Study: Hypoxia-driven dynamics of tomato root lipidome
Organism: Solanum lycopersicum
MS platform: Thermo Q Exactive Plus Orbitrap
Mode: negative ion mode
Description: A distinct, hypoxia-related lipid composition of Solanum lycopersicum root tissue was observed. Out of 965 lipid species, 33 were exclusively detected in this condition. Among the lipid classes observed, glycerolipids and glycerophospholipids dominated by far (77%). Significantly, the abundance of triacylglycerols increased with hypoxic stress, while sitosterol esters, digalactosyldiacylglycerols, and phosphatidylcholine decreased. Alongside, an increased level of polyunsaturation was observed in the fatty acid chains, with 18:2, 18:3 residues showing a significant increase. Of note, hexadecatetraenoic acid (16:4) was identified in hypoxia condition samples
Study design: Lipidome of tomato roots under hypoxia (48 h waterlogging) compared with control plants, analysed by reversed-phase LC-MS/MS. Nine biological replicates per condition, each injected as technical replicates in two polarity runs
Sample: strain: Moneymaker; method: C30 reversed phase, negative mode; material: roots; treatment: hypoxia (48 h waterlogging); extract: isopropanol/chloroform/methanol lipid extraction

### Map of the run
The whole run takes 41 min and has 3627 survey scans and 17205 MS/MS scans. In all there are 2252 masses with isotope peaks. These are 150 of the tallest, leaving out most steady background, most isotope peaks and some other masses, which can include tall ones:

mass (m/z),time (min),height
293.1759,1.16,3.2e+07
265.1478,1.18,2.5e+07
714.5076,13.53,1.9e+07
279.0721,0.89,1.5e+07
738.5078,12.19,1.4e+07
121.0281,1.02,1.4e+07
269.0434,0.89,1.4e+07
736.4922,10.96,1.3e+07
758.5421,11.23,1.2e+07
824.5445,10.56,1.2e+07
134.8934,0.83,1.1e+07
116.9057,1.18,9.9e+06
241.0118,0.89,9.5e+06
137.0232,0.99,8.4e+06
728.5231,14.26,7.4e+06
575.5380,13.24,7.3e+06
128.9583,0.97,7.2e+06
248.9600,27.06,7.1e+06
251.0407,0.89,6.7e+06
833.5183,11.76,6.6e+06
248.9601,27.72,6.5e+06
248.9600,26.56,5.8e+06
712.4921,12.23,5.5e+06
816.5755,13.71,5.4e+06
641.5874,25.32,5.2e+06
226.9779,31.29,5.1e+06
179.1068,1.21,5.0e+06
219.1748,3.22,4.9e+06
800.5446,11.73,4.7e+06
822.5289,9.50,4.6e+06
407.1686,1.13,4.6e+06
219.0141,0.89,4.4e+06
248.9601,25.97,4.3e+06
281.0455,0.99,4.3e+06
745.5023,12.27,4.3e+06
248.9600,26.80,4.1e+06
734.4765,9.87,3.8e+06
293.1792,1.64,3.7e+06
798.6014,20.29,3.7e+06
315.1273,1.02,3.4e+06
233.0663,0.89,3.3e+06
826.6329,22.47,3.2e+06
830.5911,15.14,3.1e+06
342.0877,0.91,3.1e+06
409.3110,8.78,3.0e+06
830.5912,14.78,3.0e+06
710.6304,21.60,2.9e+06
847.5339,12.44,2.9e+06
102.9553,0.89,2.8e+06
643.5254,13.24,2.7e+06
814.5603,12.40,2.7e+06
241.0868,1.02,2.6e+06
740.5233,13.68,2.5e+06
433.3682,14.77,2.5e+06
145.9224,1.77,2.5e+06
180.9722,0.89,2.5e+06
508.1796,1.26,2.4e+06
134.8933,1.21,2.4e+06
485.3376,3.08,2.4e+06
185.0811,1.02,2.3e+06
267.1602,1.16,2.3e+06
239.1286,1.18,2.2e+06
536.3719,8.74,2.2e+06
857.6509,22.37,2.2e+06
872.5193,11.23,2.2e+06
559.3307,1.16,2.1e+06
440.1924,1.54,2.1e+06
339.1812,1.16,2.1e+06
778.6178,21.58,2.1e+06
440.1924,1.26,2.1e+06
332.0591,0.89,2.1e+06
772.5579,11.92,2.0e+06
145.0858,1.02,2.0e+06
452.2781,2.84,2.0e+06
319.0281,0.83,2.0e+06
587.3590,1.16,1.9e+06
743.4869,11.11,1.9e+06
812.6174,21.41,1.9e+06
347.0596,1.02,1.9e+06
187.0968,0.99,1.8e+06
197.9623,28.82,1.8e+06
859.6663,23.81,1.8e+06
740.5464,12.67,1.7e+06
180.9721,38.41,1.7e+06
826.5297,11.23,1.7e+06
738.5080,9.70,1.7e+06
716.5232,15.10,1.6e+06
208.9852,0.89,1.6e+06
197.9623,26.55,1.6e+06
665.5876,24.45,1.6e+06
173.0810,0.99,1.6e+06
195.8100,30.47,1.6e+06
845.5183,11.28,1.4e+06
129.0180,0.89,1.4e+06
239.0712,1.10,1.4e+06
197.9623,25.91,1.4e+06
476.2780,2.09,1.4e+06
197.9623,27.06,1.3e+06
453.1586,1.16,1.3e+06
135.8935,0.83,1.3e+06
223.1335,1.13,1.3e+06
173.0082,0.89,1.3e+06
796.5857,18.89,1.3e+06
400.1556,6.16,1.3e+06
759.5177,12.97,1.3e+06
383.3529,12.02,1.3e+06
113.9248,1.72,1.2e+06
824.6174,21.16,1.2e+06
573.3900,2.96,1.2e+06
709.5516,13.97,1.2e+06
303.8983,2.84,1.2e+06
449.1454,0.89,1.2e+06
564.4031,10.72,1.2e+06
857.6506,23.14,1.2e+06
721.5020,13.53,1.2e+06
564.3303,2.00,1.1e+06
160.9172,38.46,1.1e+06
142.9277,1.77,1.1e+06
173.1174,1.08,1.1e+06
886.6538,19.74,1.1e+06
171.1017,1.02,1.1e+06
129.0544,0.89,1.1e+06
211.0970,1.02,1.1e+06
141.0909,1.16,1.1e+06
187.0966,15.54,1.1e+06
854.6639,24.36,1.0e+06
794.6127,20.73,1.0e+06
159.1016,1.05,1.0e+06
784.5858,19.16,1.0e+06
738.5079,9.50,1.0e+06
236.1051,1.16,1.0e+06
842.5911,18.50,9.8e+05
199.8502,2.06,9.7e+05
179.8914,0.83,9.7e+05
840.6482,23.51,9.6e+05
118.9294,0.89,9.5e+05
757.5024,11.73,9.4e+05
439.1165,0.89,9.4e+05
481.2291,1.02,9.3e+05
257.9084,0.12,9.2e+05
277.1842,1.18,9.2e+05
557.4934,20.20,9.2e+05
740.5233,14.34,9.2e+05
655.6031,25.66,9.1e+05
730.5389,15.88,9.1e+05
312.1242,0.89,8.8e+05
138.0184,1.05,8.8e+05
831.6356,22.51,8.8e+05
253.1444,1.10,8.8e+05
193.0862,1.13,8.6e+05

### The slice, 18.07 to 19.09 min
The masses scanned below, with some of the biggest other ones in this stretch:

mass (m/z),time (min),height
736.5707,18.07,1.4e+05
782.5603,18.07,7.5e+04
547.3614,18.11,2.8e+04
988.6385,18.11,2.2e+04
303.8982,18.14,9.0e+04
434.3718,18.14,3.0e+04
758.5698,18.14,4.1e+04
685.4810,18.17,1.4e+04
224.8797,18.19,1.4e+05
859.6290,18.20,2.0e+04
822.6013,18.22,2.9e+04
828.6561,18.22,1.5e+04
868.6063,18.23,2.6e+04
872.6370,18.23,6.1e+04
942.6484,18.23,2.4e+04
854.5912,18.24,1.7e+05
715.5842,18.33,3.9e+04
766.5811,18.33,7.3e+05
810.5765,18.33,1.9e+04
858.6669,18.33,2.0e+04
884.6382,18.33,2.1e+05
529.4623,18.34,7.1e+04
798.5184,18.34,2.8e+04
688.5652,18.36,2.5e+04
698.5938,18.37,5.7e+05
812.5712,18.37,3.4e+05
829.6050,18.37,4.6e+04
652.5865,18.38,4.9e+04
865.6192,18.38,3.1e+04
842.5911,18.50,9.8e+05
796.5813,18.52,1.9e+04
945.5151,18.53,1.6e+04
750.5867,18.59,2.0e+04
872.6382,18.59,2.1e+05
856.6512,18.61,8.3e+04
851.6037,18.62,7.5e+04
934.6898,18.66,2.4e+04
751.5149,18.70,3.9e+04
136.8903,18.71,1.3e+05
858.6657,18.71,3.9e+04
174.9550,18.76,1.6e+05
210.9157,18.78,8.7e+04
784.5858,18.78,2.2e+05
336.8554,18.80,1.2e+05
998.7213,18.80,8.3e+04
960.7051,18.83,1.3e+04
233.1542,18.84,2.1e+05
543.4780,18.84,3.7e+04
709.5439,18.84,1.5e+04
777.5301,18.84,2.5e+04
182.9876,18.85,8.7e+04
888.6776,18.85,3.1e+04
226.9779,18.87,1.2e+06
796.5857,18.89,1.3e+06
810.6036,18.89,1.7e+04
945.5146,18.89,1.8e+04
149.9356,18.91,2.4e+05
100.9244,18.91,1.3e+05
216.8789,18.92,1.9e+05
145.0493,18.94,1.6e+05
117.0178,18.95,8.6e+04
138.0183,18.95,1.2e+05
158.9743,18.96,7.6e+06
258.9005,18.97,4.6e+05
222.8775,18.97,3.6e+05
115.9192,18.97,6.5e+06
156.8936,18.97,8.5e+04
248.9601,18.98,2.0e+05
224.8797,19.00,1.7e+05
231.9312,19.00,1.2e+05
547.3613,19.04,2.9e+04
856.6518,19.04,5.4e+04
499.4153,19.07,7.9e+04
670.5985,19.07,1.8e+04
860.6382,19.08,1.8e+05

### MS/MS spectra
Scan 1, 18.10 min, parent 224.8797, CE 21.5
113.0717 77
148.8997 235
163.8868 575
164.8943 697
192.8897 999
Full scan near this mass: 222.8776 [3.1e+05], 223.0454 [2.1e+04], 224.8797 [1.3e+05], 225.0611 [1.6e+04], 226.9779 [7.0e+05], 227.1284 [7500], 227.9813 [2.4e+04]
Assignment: Likely inorganic or metal-containing ion.

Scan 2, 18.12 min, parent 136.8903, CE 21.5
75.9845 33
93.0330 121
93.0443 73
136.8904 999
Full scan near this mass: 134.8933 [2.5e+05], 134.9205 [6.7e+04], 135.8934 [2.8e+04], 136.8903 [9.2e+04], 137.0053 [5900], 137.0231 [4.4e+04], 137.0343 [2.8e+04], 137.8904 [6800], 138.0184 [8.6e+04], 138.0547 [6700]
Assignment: Likely inorganic or metal-containing ion. A better scan would help confirm this.

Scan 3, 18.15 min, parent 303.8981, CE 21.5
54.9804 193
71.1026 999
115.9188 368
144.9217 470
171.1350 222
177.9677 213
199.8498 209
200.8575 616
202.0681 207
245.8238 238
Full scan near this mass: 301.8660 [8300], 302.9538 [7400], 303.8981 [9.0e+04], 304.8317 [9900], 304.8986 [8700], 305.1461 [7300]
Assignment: Likely inorganic or metal-containing ion.

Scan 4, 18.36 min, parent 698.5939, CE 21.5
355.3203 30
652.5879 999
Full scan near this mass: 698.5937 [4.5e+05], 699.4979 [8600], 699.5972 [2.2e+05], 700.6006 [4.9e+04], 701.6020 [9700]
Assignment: Composition C41H80NO7-; not identified further. Class: Sphingolipids.
Annotated peaks: 652.5879 C40H78NO5- (loss of CH2O2)

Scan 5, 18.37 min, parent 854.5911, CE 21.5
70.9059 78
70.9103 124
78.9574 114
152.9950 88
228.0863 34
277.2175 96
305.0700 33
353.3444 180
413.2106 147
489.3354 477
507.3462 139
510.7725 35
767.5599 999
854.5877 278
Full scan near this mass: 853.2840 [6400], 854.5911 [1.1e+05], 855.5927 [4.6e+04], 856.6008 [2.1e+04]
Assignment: Ion C47H85NO10P-, likely [M-H]- of C47H86NO10P; structure open.
Annotated peaks: 854.5877 precursor; 767.5599 C44H80O8P- (loss of C3H5NO2); 507.3462 C26H52O7P-; 489.3354 C26H50O6P-; 413.2106 C28H29O3-; 277.2175 C18H29O2-; 152.9950 C3H6O5P-

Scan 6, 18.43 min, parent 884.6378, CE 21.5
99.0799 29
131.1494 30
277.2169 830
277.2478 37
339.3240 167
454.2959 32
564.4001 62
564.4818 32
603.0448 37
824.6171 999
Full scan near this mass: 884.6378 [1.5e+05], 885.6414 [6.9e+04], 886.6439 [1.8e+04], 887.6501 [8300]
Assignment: Ion C49H91NO10P-, likely [M+HCOO]- of C48H90NO8P; structure open. Class: Glycerophospholipids.
Annotated peaks: 824.6171 C47H87NO8P- (loss of C2H4O2); 277.2169 C18H29O2-

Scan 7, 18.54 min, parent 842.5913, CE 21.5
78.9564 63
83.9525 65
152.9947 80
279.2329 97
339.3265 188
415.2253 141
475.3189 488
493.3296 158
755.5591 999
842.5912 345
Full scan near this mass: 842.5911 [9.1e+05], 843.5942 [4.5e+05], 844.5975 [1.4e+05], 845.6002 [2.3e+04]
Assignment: Ion C46H85NO10P-, likely [M-H]- of C46H86NO10P; structure open. Class: Glycerophospholipids.
Annotated peaks: 842.5912 precursor; 755.5591 C43H80O8P- (loss of C3H5NO2); 493.3296 C25H50O7P-; 475.3189 C25H48O6P-; 415.2253 C21H36O6P-; 339.3265 C22H43O2-; 279.2329 C18H31O2-; 152.9947 C3H6O5P-

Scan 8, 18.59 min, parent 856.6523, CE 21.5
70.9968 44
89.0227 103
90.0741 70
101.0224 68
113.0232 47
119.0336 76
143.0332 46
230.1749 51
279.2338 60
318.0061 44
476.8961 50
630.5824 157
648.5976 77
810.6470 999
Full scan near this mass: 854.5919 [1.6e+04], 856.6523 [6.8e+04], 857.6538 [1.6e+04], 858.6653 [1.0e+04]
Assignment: Composition C48H90NO11-; not identified further.
Annotated peaks: 810.6470 C47H88NO9- (loss of CH2O2); 630.5824 C41H76NO3-; 230.1749 C12H24NO3-

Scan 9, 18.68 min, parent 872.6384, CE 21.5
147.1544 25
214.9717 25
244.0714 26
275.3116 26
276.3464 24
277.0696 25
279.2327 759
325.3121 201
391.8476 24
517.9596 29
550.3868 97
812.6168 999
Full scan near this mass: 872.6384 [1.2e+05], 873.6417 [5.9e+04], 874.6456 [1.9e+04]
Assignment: PC 18:2_21:0, C47H90NO8P, [M+HCOO]-; phosphatidylcholine by its class-specific fragments.
Annotated peaks: 812.6168 C46H87NO8P- (loss of C2H4O2); 550.3868 C28H57NO7P-; 279.2327 C18H31O2-

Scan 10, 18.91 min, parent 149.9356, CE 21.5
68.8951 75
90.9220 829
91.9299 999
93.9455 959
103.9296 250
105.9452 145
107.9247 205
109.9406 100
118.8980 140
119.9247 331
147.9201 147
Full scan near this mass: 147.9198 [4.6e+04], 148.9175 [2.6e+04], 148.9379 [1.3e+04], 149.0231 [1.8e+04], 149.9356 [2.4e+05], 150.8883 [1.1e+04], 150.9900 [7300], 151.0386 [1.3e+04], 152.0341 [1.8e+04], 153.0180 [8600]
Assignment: Likely inorganic or metal-containing ion.

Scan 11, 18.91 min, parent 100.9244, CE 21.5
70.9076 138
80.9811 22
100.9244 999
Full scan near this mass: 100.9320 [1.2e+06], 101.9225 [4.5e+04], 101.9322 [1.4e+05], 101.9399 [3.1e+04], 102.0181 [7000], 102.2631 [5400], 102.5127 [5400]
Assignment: Likely inorganic or metal-containing ion. A better scan would help confirm this. The spectrum may be mixed.

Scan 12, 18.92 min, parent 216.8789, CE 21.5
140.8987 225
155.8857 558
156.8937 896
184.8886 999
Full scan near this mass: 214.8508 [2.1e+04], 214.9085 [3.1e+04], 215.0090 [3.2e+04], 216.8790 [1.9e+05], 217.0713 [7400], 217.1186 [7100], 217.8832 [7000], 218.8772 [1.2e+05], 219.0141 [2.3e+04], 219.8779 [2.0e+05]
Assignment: Likely inorganic or metal-containing ion.

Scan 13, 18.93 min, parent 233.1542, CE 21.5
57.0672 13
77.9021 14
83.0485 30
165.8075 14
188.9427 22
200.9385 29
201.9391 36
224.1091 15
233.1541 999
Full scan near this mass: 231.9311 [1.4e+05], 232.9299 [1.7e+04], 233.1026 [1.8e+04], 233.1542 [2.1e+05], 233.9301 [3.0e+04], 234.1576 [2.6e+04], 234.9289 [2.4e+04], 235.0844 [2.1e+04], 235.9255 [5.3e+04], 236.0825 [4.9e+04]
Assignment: Likely inorganic or metal-containing ion. A better scan would help confirm this.

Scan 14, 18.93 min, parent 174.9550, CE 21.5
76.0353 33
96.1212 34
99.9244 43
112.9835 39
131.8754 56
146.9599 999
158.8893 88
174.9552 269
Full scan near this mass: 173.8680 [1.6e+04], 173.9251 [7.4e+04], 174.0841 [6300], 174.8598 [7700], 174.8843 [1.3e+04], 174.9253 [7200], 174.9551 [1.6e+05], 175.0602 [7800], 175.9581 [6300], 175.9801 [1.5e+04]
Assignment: Likely inorganic or metal-containing ion.

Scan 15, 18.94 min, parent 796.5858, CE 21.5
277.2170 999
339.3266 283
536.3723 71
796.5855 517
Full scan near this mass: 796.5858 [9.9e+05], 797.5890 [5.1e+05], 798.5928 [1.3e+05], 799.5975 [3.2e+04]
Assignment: [M-H]- of PE 18:3_22:0, C45H84NO8P (rule-based lipid annotation). Chain lengths come from the fragments; sn-positions and double-bond positions are open.
Annotated peaks: 796.5855 precursor; 536.3723 C27H55NO7P-; 339.3266 C22H43O2-; 277.2170 C18H29O2-

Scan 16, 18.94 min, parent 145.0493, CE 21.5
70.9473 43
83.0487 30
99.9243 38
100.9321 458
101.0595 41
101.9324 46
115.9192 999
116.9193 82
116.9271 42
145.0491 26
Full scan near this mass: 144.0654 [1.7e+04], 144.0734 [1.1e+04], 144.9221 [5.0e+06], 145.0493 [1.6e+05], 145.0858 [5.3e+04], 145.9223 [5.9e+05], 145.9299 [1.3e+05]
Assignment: Likely inorganic or metal-containing ion. The spectrum may be mixed.

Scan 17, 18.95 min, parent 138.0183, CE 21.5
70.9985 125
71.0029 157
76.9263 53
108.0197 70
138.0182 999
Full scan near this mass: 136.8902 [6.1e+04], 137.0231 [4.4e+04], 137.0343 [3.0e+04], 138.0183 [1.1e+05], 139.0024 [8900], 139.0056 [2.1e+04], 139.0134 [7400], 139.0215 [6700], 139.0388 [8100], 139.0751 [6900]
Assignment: Likely inorganic or metal-containing ion. A better scan would help confirm this.

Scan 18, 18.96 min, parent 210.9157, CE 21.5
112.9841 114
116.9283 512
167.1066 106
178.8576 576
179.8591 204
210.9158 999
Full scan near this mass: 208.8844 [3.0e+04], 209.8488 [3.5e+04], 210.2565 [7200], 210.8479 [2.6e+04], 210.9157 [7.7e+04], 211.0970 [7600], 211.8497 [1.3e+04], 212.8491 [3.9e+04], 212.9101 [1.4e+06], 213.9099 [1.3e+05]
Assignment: Likely inorganic or metal-containing ion.

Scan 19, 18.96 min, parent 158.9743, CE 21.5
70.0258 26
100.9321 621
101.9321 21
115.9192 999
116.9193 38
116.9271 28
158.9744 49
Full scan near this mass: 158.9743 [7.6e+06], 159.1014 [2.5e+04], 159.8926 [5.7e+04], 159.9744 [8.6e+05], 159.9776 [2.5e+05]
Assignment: Likely inorganic or metal-containing ion.

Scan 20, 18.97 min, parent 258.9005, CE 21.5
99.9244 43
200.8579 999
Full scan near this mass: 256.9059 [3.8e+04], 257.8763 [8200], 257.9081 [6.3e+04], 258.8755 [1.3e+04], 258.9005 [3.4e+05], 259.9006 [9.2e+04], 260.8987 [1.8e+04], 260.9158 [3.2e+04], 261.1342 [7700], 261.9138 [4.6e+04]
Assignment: Likely inorganic or metal-containing ion. A better scan would help confirm this.

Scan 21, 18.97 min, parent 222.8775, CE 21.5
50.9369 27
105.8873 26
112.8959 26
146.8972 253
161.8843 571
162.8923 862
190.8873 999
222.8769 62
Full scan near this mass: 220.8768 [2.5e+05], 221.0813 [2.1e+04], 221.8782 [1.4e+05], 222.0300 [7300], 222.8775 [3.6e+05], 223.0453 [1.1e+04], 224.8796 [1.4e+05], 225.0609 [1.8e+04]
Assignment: Likely inorganic or metal-containing ion.

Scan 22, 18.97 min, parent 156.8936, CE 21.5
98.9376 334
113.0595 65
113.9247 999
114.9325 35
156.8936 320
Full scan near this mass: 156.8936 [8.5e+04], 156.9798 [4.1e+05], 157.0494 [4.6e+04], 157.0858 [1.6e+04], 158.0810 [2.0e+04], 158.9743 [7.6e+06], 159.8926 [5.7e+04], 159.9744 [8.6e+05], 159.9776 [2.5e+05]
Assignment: Likely inorganic or metal-containing ion. The spectrum may be mixed.

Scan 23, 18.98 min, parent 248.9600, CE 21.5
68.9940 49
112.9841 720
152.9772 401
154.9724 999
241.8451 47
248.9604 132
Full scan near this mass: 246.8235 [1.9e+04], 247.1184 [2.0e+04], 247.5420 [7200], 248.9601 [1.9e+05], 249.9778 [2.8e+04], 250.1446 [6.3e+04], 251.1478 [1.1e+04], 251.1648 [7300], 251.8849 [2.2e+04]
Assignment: Likely inorganic or metal-containing ion.

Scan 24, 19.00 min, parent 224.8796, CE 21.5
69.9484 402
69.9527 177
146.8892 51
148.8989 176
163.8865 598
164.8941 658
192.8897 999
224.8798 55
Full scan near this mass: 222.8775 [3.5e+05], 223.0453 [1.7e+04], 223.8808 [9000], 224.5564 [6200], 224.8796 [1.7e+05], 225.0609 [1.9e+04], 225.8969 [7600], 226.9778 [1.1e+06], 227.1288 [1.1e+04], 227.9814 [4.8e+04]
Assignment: Likely inorganic or metal-containing ion.

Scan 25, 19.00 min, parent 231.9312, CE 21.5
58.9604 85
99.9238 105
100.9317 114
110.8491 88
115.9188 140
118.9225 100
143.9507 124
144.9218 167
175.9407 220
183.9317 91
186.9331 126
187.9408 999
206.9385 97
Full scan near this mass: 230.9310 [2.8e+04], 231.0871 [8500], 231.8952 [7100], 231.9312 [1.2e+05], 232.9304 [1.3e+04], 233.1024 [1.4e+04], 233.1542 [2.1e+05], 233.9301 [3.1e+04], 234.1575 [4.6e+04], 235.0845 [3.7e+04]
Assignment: Likely inorganic or metal-containing ion.

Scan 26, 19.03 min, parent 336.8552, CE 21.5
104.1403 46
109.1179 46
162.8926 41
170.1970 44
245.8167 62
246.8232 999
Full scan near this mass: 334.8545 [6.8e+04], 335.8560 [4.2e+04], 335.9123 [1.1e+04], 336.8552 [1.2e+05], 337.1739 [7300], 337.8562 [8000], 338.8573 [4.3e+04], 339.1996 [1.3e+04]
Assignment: Likely inorganic or metal-containing ion. A better scan would help confirm this.

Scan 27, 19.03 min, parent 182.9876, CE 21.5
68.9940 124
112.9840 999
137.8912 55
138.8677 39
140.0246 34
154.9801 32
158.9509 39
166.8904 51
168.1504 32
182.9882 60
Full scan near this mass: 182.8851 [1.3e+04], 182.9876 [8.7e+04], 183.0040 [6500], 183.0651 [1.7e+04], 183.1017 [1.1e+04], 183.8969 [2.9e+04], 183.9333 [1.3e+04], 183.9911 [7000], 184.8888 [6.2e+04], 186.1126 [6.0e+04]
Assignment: Likely inorganic or metal-containing ion.

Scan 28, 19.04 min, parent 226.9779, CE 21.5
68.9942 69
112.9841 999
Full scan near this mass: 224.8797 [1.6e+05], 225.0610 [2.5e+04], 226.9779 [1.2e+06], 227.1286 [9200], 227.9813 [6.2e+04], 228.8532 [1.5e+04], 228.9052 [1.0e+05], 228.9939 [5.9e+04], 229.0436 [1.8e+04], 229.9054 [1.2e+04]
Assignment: Likely inorganic or metal-containing ion. A better scan would help confirm this.

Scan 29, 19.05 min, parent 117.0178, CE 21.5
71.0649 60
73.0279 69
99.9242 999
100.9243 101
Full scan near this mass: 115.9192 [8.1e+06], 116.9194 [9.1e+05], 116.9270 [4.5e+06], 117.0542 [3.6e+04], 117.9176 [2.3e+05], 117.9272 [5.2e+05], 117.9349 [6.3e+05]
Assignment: Likely inorganic or metal-containing ion. A better scan would help confirm this. The spectrum may be mixed.

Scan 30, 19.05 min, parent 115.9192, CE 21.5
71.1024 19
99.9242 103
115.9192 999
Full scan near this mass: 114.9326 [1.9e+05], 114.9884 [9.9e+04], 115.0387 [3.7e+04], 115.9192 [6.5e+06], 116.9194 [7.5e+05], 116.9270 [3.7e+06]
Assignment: Likely inorganic or metal-containing ion. A better scan would help confirm this.

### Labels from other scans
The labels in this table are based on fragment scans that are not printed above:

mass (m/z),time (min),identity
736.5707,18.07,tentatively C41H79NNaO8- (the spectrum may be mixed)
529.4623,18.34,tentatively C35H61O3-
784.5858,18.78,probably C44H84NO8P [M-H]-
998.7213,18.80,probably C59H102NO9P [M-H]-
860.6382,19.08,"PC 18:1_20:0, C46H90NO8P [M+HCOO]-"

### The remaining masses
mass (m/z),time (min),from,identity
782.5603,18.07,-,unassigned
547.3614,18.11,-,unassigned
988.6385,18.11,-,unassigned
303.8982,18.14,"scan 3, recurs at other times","probably an inorganic or metal-containing ion (perhaps background, or a peak's tail)"
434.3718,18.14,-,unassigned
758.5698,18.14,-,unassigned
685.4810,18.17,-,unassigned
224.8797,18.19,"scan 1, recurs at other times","probably an inorganic or metal-containing ion (perhaps background, or a peak's tail)"
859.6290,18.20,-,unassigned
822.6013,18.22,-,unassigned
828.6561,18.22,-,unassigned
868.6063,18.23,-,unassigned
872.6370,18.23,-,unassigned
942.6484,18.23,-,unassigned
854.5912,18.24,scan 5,probably C47H86NO10P [M-H]-
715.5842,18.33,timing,probably [M+NO3]- of the molecule that gives 698.5938 (C40H79NO5)
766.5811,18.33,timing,probably [M+HCOO+HCOONa]- of the molecule that gives 698.5938 (C40H79NO5)
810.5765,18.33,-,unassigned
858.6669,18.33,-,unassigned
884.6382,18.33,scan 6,probably C48H90NO8P [M+HCOO]-
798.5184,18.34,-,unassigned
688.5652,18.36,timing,probably [M+Cl]- of the molecule that gives 698.5938 (C40H79NO5)
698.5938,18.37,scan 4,"C41H80NO7-, which with 652.5865, 688.5652, 715.5842 and 766.5811 fits [M+HCOO]- of C40H79NO5"
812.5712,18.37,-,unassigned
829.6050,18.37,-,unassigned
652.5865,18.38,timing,probably [M-H]- of the molecule that gives 698.5938 (C40H79NO5)
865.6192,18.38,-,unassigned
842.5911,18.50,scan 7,probably C46H86NO10P [M-H]-
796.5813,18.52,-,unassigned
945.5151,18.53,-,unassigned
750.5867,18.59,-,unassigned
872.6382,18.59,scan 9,"PC 18:2_21:0, C47H90NO8P [M+HCOO]-"
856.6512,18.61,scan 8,C48H90NO11-
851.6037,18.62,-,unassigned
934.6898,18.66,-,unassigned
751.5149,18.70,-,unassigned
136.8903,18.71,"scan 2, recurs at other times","probably an inorganic or metal-containing ion (perhaps background, or a peak's tail)"
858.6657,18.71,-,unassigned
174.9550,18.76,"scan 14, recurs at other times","probably an inorganic or metal-containing ion (perhaps background, or a peak's tail)"
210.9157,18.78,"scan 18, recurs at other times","probably an inorganic or metal-containing ion (perhaps background, or a peak's tail)"
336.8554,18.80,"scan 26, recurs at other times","probably an inorganic or metal-containing ion (perhaps background, or a peak's tail)"
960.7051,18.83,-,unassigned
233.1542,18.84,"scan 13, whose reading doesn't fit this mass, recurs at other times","unassigned (perhaps background, or a peak's tail)"
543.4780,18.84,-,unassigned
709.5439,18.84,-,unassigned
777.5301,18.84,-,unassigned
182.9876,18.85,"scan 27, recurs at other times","probably an inorganic or metal-containing ion (perhaps background, or a peak's tail)"
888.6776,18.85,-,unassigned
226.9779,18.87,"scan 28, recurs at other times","probably an inorganic or metal-containing ion (perhaps background, or a peak's tail)"
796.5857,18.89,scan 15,"PE 18:3_22:0, C45H84NO8P [M-H]-"
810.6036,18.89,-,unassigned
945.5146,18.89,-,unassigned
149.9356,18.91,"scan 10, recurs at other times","probably an inorganic or metal-containing ion (perhaps background, or a peak's tail)"
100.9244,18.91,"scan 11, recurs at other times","probably an inorganic or metal-containing ion (perhaps background, or a peak's tail)"
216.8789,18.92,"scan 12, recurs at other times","probably an inorganic or metal-containing ion (perhaps background, or a peak's tail)"
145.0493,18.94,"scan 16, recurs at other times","probably an inorganic or metal-containing ion (perhaps background, or a peak's tail)"
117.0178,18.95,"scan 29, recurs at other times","probably an inorganic or metal-containing ion (perhaps background, or a peak's tail)"
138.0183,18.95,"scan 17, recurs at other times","probably an inorganic or metal-containing ion (perhaps background, or a peak's tail)"
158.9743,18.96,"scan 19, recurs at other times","probably an inorganic or metal-containing ion (perhaps background, or a peak's tail)"
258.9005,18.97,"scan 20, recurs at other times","probably an inorganic or metal-containing ion (perhaps background, or a peak's tail)"
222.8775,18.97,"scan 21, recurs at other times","probably an inorganic or metal-containing ion (perhaps background, or a peak's tail)"
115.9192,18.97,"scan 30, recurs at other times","probably an inorganic or metal-containing ion (perhaps background, or a peak's tail)"
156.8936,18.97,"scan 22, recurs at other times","probably an inorganic or metal-containing ion (perhaps background, or a peak's tail)"
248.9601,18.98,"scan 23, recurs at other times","probably an inorganic or metal-containing ion (perhaps background, or a peak's tail)"
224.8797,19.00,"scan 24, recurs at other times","probably an inorganic or metal-containing ion (perhaps background, or a peak's tail)"
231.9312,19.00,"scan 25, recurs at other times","probably an inorganic or metal-containing ion (perhaps background, or a peak's tail)"
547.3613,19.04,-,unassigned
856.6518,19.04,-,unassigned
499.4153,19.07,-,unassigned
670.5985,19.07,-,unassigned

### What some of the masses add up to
- At 18.37 min, 5 masses probably come from one molecule, C40H79NO5: 698.5938 [M+HCOO]-, 652.5865 [M-H]-, 688.5652 [M+Cl]-, 715.5842 [M+NO3]- and 766.5811 [M+HCOO+HCOONa]-.